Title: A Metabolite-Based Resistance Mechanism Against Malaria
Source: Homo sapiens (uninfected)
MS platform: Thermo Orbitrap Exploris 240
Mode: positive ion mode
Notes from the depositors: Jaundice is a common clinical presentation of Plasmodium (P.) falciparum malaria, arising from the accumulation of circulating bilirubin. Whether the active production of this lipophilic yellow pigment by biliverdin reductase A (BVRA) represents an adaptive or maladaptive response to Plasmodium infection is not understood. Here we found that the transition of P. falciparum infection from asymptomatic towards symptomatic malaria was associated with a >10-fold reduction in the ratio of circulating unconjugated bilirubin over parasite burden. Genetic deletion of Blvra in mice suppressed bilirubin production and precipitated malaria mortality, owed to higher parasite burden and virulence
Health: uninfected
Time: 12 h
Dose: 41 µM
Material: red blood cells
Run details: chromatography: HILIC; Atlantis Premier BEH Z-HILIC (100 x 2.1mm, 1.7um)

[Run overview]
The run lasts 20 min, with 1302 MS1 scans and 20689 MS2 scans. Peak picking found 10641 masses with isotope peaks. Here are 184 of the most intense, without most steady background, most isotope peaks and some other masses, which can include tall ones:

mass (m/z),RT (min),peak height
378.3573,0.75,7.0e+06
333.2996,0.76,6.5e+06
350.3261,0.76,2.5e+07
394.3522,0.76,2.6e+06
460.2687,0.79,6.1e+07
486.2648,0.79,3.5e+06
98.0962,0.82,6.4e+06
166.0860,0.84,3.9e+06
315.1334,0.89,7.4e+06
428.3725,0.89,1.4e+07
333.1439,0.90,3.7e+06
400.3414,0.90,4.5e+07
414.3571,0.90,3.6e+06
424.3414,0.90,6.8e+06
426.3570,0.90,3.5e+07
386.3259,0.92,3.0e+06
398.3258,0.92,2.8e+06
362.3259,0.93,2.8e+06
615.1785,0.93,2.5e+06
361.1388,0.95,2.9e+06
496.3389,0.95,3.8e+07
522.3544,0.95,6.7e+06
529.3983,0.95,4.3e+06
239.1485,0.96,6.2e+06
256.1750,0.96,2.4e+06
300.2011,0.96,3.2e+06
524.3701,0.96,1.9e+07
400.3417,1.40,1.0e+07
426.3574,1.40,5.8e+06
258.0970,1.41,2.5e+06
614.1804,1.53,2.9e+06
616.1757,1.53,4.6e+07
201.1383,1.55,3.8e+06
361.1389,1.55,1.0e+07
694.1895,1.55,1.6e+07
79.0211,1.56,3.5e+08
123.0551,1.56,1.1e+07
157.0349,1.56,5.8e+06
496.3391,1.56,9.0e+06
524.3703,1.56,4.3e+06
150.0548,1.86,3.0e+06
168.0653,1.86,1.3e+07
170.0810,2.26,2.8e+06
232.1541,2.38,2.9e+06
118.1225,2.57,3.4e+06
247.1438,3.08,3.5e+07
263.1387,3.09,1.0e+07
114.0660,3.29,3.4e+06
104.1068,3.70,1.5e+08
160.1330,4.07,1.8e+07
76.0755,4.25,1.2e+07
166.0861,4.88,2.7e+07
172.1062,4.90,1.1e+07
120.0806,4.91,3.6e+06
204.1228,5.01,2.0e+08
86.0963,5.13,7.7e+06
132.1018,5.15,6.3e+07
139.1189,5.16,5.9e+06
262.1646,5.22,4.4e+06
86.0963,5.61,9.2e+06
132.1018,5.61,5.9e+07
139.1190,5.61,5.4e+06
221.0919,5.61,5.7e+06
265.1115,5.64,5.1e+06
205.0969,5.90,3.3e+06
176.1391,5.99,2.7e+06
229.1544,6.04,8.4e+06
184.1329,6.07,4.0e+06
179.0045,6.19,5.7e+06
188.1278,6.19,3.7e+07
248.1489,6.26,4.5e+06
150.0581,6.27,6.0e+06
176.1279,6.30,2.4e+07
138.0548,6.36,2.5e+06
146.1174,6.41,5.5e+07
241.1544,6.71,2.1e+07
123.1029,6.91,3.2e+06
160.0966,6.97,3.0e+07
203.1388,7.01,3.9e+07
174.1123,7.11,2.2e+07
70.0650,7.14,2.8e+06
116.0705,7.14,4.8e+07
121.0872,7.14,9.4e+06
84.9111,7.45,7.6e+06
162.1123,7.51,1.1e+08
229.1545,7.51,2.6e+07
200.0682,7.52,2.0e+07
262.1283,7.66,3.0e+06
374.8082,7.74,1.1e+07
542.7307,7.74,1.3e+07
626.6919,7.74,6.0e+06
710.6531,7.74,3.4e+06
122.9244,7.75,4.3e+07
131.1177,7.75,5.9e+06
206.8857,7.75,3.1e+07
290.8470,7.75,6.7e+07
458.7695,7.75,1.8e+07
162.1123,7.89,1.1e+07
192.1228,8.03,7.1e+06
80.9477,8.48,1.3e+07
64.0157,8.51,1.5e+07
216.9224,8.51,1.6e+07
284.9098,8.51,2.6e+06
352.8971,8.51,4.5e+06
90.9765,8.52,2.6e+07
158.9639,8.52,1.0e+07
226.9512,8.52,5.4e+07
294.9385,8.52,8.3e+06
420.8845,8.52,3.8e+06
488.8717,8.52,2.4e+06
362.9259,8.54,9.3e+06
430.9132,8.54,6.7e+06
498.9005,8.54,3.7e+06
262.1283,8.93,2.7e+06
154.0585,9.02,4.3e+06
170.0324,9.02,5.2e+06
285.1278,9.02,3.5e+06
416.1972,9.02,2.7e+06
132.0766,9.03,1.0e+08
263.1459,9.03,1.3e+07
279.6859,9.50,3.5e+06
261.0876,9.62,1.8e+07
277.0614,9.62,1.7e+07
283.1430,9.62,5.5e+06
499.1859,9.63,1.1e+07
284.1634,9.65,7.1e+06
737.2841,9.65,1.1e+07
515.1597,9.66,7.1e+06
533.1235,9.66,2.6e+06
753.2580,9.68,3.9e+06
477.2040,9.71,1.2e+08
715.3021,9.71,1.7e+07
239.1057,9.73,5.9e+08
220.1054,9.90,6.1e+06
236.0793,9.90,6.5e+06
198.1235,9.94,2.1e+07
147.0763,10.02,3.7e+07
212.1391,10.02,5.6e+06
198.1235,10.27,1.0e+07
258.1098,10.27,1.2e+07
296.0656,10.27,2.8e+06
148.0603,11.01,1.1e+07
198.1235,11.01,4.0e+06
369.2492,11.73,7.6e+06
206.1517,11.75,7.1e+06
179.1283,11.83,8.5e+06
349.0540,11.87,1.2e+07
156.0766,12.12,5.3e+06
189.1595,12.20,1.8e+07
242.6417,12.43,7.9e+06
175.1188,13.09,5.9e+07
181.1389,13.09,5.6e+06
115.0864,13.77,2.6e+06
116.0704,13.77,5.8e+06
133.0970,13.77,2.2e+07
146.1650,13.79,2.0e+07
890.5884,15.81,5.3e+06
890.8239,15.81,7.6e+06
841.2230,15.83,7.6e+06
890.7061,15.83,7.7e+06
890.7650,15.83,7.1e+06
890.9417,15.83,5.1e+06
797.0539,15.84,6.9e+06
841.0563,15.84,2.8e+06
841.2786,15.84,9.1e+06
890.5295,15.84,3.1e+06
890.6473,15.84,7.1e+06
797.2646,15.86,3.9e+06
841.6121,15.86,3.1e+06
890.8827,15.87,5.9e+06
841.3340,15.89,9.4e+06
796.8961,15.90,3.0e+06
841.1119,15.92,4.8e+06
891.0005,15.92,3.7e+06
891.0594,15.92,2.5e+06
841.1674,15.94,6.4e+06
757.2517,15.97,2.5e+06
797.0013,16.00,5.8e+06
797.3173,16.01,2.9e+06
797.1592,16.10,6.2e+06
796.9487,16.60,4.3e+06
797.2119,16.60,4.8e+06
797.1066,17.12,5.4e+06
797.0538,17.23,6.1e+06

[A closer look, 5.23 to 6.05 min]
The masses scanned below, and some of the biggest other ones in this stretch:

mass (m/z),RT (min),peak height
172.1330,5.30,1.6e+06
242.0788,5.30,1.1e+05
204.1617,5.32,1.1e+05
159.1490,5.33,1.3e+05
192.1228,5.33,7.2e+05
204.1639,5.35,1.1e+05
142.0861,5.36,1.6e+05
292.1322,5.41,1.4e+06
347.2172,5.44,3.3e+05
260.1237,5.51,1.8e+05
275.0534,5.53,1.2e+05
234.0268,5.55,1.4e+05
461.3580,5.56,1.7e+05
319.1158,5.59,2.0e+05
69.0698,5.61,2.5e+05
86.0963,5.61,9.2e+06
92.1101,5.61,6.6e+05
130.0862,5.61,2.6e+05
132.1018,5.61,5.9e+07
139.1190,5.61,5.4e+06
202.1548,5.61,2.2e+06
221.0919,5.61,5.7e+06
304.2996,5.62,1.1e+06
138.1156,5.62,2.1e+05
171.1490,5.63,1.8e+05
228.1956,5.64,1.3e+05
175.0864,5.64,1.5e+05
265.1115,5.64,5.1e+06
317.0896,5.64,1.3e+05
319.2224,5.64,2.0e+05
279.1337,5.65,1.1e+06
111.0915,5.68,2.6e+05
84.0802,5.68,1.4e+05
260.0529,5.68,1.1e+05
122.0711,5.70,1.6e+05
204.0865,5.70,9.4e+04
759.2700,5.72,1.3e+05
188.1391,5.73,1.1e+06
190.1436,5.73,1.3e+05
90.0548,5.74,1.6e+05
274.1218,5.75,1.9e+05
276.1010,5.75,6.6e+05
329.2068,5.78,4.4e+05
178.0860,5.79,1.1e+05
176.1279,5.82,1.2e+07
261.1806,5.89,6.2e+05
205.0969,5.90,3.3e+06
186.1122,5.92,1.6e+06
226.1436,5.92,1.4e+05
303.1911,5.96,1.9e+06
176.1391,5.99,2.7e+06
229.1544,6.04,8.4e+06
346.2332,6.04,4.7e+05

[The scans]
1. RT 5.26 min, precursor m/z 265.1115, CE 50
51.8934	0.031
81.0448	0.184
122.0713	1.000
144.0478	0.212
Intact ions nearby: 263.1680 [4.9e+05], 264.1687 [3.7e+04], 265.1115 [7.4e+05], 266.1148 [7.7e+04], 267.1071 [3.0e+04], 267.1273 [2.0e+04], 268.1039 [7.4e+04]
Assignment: Ion formula C12H17N4OS+; adduct and structure open.
Annotated peaks: 144.0478 C6H10NOS+; 122.0713 C6H8N3+; 81.0448 C4H5N2+

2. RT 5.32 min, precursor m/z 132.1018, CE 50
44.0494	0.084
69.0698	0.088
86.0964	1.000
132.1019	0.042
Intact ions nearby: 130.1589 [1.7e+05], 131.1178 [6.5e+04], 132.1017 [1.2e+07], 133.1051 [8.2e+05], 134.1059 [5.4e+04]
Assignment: C6H13NO2, [M+H]+: Leucine or an isomer (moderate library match). CC(C)CC(N)C(=O)O Ambiguous: Norleucine (CCCCC(N)C(=O)O) fits too.
Annotated peaks: 132.1019 C6H14NO2+ (precursor); 86.0964 C5H12N+; 69.0698 C5H9+; 44.0494 C2H6N+

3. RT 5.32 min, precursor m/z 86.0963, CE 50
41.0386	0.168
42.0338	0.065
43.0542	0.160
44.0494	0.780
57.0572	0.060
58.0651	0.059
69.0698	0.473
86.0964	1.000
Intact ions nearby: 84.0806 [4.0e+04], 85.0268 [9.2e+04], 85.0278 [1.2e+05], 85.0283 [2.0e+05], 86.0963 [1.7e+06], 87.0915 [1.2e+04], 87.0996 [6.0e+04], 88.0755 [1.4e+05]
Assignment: Elutes with scan 2, whose fragments include this mass, so it may be a piece formed before the scan. From this scan alone: Ion formula C5H12N+; adduct and structure open. May be an in-source fragment.
Annotated peaks: 86.0964 C5H12N+ (precursor); 69.0698 C5H9+; 58.0651 C3H8N+; 44.0494 C2H6N+; 43.0542 C3H7+; 42.0338 C2H4N+; 41.0386 C3H5+

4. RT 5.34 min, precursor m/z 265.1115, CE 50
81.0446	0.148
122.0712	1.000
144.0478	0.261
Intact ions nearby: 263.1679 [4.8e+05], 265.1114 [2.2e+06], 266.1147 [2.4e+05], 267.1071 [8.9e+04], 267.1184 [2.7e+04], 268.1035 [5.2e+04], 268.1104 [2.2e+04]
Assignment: Ion formula C12H17N4OS+; adduct and structure open.
Annotated peaks: 144.0478 C6H10NOS+; 122.0712 C6H8N3+; 81.0446 C4H5N2+

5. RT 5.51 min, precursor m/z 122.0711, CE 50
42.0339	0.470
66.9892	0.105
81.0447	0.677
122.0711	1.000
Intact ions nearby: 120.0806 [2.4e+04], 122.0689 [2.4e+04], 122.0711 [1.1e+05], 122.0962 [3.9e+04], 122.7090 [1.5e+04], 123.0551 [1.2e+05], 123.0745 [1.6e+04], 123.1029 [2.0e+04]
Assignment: This mass peaks at the same time as that of scan 1, whose fragments include this mass, so it may be a piece formed before the scan. Without that clue: Ion formula C6H8N3+; adduct and structure open.
Annotated peaks: 122.0711 C6H8N3+ (precursor); 81.0447 C4H5N2+; 42.0339 C2H4N+

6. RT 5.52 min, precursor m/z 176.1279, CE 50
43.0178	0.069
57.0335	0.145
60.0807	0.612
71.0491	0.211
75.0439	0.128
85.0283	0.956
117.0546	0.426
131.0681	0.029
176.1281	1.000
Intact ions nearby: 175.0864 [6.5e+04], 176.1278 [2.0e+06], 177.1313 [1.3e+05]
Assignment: Ion formula C8H18NO3+; adduct and structure open.
Annotated peaks: 176.1281 C8H18NO3+ (precursor); 117.0546 C5H9O3+; 85.0283 C4H5O2+; 75.0439 C3H7O2+; 71.0491 C4H7O+; 60.0807 C3H10N+; 57.0335 C3H5O+; 43.0178 C2H3O+

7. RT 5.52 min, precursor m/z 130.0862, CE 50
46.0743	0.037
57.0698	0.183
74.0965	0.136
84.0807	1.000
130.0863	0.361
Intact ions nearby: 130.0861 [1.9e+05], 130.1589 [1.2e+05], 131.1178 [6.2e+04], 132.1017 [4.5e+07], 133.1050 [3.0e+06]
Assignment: C6H12NO2+; most likely C6H11NO2 as [M+H]+. No structure assigned. Likely class: Carboxylic acids and derivatives.
Annotated peaks: 130.0863 C6H12NO2+ (precursor); 84.0807 C5H10N+; 74.0965 C4H12N+; 57.0698 C4H9+

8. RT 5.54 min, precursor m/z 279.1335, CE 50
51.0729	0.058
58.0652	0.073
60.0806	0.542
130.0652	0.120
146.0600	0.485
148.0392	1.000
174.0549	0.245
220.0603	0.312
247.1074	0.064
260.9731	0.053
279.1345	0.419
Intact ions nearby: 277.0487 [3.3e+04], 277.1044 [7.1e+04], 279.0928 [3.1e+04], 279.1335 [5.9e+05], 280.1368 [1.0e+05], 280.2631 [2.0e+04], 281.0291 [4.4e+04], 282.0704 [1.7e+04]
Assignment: Ion formula probably C14H19N2O4+.
Annotated peaks: 279.1345 C14H19N2O4+ (precursor); 247.1074 C13H15N2O3+; 220.0603 C11H10NO4+; 174.0549 C10H8NO2+; 148.0392 C8H6NO2+; 146.0600 C9H8NO+; 130.0652 C9H8N+; 60.0806 C3H10N+; 58.0652 C3H8N+

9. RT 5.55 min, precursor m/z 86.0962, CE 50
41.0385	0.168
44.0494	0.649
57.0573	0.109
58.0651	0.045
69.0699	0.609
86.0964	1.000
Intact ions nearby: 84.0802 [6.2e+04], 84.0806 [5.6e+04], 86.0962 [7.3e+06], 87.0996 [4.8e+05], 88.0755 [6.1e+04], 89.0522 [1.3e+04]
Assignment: This mass peaks at the same time as that of scan 2, which has this ion among its fragments, so it may be a piece formed before the scan. Without that clue: Ion formula C5H12N+; adduct and structure open. May be an in-source fragment.
Annotated peaks: 86.0964 C5H12N+ (precursor); 69.0699 C5H9+; 58.0651 C3H8N+; 44.0494 C2H6N+; 41.0385 C3H5+

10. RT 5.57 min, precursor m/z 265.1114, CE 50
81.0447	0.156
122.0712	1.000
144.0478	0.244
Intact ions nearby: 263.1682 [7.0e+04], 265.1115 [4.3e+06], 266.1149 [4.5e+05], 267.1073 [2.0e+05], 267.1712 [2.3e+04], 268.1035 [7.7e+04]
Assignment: Putatively Thiamine (C12H17N4OS, [M]+): Cc1ncc(C[n+]2csc(CCO)c2C)c(=N)[nH]1.
Annotated peaks: 144.0478 C6H10NOS+; 122.0712 C6H8N3+ (*Cc1cnc(C)[nH]c1=N); 81.0447 C4H5N2+

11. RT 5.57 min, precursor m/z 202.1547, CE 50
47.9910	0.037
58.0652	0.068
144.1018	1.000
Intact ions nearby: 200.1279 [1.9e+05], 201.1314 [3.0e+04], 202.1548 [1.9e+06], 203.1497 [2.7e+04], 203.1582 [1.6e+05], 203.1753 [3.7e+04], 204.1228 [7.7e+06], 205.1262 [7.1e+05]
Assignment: Ion formula C9H20N3O2+; adduct and structure open.
Annotated peaks: 144.1018 C7H14NO2+; 58.0652 C3H8N+

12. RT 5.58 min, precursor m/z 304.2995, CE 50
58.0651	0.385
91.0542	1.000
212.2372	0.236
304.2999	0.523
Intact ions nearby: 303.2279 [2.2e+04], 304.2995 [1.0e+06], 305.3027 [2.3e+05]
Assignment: Ion formula C21H38N+; adduct and structure open.
Annotated peaks: 304.2999 C21H38N+ (precursor); 212.2372 C14H30N+; 91.0542 C7H7+; 58.0651 C3H8N+

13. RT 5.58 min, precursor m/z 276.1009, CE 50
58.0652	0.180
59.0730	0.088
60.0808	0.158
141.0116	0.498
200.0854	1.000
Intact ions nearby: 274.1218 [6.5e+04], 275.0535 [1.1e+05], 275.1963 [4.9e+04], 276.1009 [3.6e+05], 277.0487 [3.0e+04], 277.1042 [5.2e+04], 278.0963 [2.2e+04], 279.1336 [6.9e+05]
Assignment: Level 4: C10H17N3O4S | [M+H]+.
Annotated peaks: 200.0854 C8H14N3OS+; 141.0116 C5H5N2OS+; 60.0808 C3H10N+; 58.0652 C3H8N+

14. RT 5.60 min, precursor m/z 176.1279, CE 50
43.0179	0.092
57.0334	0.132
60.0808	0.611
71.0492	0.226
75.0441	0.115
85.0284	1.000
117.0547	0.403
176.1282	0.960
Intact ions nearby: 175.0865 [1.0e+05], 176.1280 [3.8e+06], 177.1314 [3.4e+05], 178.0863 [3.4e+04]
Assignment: Ion formula C8H18NO3+; adduct and structure open.
Annotated peaks: 176.1282 C8H18NO3+ (precursor); 117.0547 C5H9O3+; 85.0284 C4H5O2+; 75.0441 C3H7O2+; 71.0492 C4H7O+; 60.0808 C3H10N+; 57.0334 C3H5O+; 43.0179 C2H3O+

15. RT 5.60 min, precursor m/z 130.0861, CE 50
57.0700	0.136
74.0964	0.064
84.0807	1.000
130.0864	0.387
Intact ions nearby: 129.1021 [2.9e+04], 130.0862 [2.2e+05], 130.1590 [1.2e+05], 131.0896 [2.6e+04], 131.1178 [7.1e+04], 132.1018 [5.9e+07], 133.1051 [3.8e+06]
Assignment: C6H12NO2+; most likely C6H11NO2 as [M+H]+. No structure assigned.
Annotated peaks: 130.0864 C6H12NO2+ (precursor); 84.0807 C5H10N+; 74.0964 C4H12N+; 57.0700 C4H9+

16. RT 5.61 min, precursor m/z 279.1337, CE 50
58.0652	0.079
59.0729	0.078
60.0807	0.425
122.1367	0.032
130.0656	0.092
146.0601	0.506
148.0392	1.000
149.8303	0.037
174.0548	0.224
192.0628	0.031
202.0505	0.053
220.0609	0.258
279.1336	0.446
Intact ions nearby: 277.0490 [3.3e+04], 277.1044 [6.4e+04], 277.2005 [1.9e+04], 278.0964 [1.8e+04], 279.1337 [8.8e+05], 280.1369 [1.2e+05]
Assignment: Ion formula probably C14H19N2O4+.
Annotated peaks: 279.1336 C14H19N2O4+ (precursor); 220.0609 C11H10NO4+; 202.0505 C11H8NO3+; 174.0548 C10H8NO2+; 148.0392 C8H6NO2+; 146.0601 C9H8NO+; 130.0656 C9H8N+; 60.0807 C3H10N+; 58.0652 C3H8N+

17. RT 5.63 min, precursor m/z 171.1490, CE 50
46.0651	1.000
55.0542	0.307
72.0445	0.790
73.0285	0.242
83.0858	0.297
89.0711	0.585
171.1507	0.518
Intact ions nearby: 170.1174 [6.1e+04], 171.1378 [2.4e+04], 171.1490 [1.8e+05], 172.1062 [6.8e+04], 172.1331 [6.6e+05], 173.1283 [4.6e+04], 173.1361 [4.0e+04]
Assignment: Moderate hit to 1-Cyclohexyl-3-ethylurea, CCNC(=O)NC1CCCCC1; C9H18N2O as [M+H]+. The formula is firmer than the structure.
Annotated peaks: 171.1507 C9H19N2O+ (precursor); 89.0711 C3H9N2O+; 83.0858 C6H11+; 72.0445 C3H6NO+; 55.0542 C4H7+; 46.0651 C2H8N+

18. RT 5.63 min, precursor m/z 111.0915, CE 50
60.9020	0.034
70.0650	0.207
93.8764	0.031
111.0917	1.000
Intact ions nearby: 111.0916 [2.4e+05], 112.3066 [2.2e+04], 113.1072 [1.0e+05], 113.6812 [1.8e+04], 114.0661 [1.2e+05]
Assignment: Ion formula C6H11N2+; adduct and structure open.
Annotated peaks: 111.0917 C6H11N2+ (precursor); 70.0650 C4H8N+

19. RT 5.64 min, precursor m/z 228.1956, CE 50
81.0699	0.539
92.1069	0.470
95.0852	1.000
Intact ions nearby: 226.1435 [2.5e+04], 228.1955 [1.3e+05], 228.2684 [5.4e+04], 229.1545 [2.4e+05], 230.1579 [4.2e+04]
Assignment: Ion formula C13H26NO2+; adduct and structure open.
Annotated peaks: 95.0852 C7H11+; 81.0699 C6H9+

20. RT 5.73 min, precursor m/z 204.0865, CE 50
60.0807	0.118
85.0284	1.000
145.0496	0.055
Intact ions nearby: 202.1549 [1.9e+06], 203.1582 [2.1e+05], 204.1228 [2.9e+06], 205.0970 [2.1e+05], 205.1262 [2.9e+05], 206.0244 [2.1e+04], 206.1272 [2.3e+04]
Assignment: Ion formula C8H14NO5+; adduct and structure open.
Annotated peaks: 145.0496 C6H9O4+; 85.0284 C4H5O2+; 60.0807 C3H10N+

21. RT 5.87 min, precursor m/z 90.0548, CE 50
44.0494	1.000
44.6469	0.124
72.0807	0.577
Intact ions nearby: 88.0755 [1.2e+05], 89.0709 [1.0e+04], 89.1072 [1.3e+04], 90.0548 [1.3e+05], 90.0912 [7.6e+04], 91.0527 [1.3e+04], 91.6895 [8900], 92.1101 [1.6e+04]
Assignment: [M+H]+ of C3H7NO2; best candidate, uncertain: Alanine, CC(N)C(=O)O.
Structure candidates for C3H7NO2 [M+H]+, most likely first: Alanine, CC(N)C(=O)O, p=50%; Sarcosine, CNCC(=O)O, p=13%; none of these, p=37%
Annotated peaks: 44.0494 C2H6N+

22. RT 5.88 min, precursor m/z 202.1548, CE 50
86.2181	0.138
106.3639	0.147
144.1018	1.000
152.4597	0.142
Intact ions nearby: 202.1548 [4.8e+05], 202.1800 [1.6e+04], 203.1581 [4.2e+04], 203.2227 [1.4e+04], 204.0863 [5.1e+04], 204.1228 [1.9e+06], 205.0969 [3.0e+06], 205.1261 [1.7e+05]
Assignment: Ion formula C9H20N3O2+; adduct and structure open. This scan alone may not settle the call.
Annotated peaks: 144.1018 C7H14NO2+

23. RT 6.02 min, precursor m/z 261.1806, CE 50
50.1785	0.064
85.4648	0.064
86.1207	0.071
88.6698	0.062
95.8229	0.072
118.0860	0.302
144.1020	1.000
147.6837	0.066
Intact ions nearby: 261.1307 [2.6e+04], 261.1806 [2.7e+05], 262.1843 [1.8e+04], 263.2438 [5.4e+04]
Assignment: Ion formula C12H25N2O4+; adduct and structure open.
Annotated peaks: 144.1020 C7H14NO2+; 118.0860 C5H12NO2+

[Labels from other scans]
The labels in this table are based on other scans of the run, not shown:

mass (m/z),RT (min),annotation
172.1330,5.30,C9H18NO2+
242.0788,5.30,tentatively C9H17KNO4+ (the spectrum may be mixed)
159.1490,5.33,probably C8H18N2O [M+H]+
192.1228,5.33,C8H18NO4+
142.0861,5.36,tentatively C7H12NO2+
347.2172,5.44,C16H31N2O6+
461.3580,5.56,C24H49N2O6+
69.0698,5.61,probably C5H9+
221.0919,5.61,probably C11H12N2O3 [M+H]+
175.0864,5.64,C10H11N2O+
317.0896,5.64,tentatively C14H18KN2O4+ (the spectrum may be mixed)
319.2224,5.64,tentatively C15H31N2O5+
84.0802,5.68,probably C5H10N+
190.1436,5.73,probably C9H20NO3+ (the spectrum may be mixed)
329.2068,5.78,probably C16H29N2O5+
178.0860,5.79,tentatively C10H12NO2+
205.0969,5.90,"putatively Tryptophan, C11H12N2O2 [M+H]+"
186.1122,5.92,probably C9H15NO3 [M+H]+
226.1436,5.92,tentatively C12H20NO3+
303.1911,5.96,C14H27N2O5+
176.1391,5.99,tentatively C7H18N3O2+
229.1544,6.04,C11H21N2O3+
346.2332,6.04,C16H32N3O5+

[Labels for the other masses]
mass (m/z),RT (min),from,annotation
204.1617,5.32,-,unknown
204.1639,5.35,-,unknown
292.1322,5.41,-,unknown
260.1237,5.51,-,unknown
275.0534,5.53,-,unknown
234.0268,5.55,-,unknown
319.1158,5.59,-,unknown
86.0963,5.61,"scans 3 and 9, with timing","C5H12N+, probably an in-source fragment of the molecule that gives 132.1018 (tentatively Leucine or an isomer)"
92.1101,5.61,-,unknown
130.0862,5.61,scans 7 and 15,probably C6H11NO2 [M+H]+
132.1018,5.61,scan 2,"tentatively Leucine or an isomer, C6H13NO2 [M+H]+"
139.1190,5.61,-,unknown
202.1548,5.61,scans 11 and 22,C9H20N3O2+
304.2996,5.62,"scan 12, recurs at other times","C21H38N+ (perhaps background, or a peak's tail)"
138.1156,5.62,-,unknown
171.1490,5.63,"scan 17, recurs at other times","tentatively 1-Cyclohexyl-3-ethylurea or an isomer, C9H18N2O [M+H]+ (perhaps background, or a peak's tail)"
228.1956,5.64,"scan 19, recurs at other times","C13H26NO2+ (perhaps background, or a peak's tail)"
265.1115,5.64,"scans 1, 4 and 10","putatively Thiamine, C12H17N4OS [M]+"
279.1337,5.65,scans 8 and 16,tentatively C14H19N2O4+
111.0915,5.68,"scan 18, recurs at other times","C6H11N2+ (perhaps background, or a peak's tail)"
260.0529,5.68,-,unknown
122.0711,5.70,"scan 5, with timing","C6H8N3+, probably an in-source fragment of the molecule that gives 265.1115 (putatively Thiamine)"
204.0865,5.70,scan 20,C8H14NO5+
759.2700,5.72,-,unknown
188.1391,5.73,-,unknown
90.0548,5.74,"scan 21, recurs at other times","tentatively Alanine, C3H7NO2 [M+H]+ (perhaps background, or a peak's tail)"
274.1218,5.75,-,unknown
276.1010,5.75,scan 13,probably C10H17N3O4S [M+H]+
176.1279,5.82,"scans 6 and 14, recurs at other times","C8H18NO3+ (perhaps background, or a peak's tail)"
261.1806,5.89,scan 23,C12H25N2O4+

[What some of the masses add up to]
- At 5.61 min, 2 masses probably come from one molecule, tentatively Leucine or an isomer (C6H13NO2): 132.1018 [M+H]+ and 86.0963 fragment.
- At 5.64 min, 2 masses probably come from one molecule, putatively Thiamine (C12H17N4OS): 265.1115 [M]+ and 122.0711 fragment.